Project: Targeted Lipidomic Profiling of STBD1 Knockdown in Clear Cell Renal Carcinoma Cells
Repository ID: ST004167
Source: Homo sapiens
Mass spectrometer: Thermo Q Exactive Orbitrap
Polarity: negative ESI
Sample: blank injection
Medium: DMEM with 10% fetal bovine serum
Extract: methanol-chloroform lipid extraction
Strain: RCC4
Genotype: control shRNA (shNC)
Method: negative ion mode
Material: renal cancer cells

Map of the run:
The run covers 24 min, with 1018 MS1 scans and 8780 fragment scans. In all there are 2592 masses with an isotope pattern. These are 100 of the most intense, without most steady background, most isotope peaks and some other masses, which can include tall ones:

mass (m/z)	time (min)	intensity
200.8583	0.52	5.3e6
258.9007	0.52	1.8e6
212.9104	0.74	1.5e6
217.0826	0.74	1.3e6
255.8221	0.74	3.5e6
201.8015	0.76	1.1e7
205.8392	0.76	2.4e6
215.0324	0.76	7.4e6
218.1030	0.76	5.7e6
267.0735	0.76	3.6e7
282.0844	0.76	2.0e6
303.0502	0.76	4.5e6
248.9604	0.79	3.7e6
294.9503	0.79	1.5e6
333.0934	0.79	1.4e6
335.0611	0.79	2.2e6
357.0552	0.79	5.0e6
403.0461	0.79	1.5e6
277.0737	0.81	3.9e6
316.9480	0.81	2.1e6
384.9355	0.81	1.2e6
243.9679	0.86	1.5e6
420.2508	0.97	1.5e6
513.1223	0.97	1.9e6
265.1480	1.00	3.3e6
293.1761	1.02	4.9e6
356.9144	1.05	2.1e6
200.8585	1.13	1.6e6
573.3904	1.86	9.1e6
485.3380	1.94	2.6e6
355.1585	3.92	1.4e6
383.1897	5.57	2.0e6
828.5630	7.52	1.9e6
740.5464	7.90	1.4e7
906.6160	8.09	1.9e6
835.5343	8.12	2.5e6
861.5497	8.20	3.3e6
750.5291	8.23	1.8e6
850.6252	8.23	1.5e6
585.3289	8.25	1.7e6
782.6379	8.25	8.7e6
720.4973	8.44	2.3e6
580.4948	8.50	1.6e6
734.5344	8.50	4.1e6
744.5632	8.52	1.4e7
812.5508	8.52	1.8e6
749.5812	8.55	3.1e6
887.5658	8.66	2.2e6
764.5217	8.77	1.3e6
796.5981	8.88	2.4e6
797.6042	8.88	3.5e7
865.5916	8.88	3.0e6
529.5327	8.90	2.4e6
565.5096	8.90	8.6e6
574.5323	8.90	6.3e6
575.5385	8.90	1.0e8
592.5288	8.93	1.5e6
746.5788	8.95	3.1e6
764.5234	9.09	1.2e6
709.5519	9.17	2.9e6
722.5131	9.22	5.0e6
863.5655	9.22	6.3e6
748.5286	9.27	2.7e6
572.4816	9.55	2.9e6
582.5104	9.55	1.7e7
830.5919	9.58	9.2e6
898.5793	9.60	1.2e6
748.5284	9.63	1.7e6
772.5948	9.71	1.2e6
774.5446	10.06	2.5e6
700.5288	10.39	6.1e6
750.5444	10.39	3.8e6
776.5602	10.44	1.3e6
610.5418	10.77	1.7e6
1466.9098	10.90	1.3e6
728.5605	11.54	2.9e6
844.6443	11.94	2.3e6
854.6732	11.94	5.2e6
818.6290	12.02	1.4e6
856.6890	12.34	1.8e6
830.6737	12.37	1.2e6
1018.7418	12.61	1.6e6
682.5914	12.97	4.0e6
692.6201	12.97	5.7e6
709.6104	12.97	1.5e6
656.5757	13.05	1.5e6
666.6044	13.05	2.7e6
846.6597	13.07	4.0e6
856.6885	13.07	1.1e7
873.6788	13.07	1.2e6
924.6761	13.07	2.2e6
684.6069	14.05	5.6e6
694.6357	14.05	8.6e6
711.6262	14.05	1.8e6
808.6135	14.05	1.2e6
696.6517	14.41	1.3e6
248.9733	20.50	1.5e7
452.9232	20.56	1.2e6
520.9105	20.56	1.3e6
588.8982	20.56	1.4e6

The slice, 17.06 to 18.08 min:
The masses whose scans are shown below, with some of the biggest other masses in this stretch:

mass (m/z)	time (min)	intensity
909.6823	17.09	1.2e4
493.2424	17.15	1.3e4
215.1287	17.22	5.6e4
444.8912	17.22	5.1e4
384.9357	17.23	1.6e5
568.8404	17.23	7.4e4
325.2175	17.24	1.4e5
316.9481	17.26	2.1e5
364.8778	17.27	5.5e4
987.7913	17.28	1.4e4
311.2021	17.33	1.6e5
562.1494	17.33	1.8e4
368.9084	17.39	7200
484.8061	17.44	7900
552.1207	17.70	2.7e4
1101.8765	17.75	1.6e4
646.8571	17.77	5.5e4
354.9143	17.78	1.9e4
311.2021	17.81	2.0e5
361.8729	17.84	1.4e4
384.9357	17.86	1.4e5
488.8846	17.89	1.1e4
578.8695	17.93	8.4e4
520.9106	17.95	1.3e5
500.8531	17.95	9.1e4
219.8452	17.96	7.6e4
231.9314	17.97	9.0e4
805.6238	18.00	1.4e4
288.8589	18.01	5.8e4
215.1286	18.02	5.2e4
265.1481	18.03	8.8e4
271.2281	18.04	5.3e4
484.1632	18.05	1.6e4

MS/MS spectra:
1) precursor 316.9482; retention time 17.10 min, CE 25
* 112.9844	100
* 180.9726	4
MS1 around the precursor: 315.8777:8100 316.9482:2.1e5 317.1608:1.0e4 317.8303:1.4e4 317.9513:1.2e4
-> Reads as inorganic or metal-containing ion.

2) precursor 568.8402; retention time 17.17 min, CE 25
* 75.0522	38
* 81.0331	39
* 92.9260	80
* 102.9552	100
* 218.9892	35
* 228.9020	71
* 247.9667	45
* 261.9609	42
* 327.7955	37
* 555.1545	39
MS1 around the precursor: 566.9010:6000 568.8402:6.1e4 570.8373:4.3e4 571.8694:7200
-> Reads as inorganic or metal-containing ion.

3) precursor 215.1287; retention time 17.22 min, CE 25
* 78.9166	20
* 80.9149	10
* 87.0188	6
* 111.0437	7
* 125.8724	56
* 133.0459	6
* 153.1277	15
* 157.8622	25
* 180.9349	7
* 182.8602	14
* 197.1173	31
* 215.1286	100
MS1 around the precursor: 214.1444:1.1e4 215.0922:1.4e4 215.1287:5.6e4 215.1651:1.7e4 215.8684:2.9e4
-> Best ion formula, uncertain: C11H19O4-. This scan alone may not settle the call.

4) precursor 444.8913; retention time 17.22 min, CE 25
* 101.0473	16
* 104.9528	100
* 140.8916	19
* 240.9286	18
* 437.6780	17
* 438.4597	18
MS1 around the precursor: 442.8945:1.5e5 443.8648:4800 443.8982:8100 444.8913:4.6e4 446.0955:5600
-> Reads as inorganic or metal-containing ion.

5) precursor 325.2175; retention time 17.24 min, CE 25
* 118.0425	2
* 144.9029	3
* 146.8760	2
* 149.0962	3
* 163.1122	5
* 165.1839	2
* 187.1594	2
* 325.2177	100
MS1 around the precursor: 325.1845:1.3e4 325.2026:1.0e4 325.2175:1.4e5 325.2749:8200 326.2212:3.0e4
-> Best ion formula, uncertain: C22H29O2-.
Peak assignments:
325.2177: C22H29O2- (precursor)
163.1122: C11H15O-
149.0962: C10H13O-
118.0425: C8H6O-•

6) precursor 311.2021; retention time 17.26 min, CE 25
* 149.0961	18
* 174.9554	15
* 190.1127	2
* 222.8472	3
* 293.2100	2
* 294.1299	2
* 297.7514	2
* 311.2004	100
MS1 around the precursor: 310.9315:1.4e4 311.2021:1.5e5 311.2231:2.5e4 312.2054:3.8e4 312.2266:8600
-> Ion C21H27O2-, likely [M-H]- of C21H28O2; structure open.

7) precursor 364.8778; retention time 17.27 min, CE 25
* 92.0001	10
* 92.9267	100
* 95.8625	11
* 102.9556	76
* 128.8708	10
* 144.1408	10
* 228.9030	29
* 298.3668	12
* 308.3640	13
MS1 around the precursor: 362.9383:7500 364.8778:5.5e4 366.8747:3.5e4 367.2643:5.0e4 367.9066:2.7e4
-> Reads as inorganic or metal-containing ion. This scan alone may not settle the call.

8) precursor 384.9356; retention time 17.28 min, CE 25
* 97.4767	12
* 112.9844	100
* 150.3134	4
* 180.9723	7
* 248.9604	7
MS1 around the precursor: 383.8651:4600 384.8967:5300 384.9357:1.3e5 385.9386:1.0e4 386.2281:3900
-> Likely salt cluster ion: C6O6F9Na2-.

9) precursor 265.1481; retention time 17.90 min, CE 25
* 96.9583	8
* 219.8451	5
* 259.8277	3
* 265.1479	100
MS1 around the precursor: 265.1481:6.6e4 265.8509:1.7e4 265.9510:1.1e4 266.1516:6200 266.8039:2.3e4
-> Best ion formula, uncertain: C12H25O4S-.

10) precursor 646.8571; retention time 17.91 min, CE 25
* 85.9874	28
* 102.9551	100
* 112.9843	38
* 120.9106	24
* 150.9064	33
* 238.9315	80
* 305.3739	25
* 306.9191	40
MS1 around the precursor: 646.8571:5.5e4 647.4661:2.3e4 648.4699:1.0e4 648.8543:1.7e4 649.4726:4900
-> Reads as inorganic or metal-containing ion.

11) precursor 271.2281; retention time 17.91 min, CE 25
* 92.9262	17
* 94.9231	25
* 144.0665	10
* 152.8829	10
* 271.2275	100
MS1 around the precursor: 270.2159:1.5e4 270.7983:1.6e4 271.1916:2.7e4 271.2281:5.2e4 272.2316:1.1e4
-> Best ion formula, uncertain: C16H31O3-. This scan alone may not settle the call.

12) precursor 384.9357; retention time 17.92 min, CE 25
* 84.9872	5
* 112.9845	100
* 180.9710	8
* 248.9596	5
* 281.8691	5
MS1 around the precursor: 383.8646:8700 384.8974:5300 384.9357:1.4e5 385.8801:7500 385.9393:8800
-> Likely salt cluster ion: C6O6F9Na2-.

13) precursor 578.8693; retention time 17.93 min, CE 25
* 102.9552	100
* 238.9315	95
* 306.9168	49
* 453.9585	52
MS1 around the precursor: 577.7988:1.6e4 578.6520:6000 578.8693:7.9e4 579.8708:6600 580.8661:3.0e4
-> Reads as inorganic or metal-containing ion.

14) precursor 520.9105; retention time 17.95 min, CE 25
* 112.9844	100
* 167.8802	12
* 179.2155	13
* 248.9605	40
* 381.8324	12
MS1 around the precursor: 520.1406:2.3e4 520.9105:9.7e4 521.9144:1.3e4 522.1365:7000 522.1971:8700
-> Reads as inorganic or metal-containing ion.

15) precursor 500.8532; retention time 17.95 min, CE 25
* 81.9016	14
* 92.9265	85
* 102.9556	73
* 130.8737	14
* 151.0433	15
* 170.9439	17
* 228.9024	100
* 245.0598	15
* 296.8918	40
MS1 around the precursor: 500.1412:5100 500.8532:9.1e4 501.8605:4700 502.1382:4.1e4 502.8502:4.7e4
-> Reads as inorganic or metal-containing ion.

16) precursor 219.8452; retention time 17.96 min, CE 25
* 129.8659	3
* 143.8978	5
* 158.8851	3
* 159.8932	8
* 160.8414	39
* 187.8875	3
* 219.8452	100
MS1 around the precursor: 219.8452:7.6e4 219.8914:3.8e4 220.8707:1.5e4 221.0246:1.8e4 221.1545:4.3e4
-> Reads as inorganic or metal-containing ion.

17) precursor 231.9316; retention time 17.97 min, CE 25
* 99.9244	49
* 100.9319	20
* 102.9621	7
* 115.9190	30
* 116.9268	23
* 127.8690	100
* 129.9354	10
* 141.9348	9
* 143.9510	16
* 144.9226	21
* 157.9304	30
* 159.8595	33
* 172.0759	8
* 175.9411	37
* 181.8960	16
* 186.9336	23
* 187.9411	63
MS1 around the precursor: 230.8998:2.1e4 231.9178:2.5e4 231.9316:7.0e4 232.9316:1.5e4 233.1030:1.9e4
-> Reads as inorganic or metal-containing ion.

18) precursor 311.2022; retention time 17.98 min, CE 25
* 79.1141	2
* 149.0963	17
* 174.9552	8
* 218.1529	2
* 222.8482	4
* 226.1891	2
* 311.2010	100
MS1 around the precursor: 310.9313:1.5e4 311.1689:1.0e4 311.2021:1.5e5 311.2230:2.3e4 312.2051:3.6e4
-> Ion C21H27O2-, likely [M-H]- of C21H28O2; structure open.

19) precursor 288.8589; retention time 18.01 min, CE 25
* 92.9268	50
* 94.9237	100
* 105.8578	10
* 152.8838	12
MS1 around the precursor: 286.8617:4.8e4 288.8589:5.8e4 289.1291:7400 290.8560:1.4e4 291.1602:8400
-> Reads as inorganic or metal-containing ion.

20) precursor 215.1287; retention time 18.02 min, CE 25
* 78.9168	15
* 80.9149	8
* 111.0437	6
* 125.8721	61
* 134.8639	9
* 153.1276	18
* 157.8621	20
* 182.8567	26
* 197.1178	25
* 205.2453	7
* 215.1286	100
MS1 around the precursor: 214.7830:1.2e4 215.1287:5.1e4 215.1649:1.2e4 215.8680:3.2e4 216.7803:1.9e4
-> Best ion formula, uncertain: C11H19O4-. This scan alone may not settle the call.

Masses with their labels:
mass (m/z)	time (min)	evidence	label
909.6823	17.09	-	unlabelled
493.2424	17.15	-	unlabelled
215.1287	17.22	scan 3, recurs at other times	tentatively C11H19O4- (perhaps background, or a peak's tail)
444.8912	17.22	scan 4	probably an inorganic or metal-containing ion
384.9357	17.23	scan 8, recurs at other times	probably a salt cluster ion (perhaps background, or a peak's tail)
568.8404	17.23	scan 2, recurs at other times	probably an inorganic or metal-containing ion (perhaps background, or a peak's tail)
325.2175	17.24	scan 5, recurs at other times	tentatively C22H29O2- (perhaps background, or a peak's tail)
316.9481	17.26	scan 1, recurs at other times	probably an inorganic or metal-containing ion (perhaps background, or a peak's tail)
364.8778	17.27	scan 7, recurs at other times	probably an inorganic or metal-containing ion (perhaps background, or a peak's tail)
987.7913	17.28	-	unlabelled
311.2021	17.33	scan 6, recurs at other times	probably C21H28O2 [M-H]- (perhaps background, or a peak's tail)
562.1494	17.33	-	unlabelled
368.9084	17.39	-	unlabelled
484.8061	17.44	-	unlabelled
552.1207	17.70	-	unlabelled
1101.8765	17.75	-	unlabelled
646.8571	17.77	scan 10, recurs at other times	probably an inorganic or metal-containing ion (perhaps background, or a peak's tail)
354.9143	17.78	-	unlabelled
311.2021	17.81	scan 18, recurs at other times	probably C21H28O2 [M-H]- (perhaps background, or a peak's tail)
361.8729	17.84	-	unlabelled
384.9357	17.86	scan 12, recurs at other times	probably a salt cluster ion (perhaps background, or a peak's tail)
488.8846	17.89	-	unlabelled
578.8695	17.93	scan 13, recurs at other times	probably an inorganic or metal-containing ion (perhaps background, or a peak's tail)
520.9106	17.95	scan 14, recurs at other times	probably an inorganic or metal-containing ion (perhaps background, or a peak's tail)
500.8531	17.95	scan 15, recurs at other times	probably an inorganic or metal-containing ion (perhaps background, or a peak's tail)
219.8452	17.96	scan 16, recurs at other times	probably an inorganic or metal-containing ion (perhaps background, or a peak's tail)
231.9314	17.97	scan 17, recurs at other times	probably an inorganic or metal-containing ion (perhaps background, or a peak's tail)
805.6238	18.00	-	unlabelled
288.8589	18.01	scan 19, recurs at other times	probably an inorganic or metal-containing ion (perhaps background, or a peak's tail)
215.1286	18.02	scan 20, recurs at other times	tentatively C11H19O4- (perhaps background, or a peak's tail)
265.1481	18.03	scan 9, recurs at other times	tentatively C12H25O4S- (perhaps background, or a peak's tail)
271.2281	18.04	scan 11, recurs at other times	tentatively C16H31O3- (perhaps background, or a peak's tail)
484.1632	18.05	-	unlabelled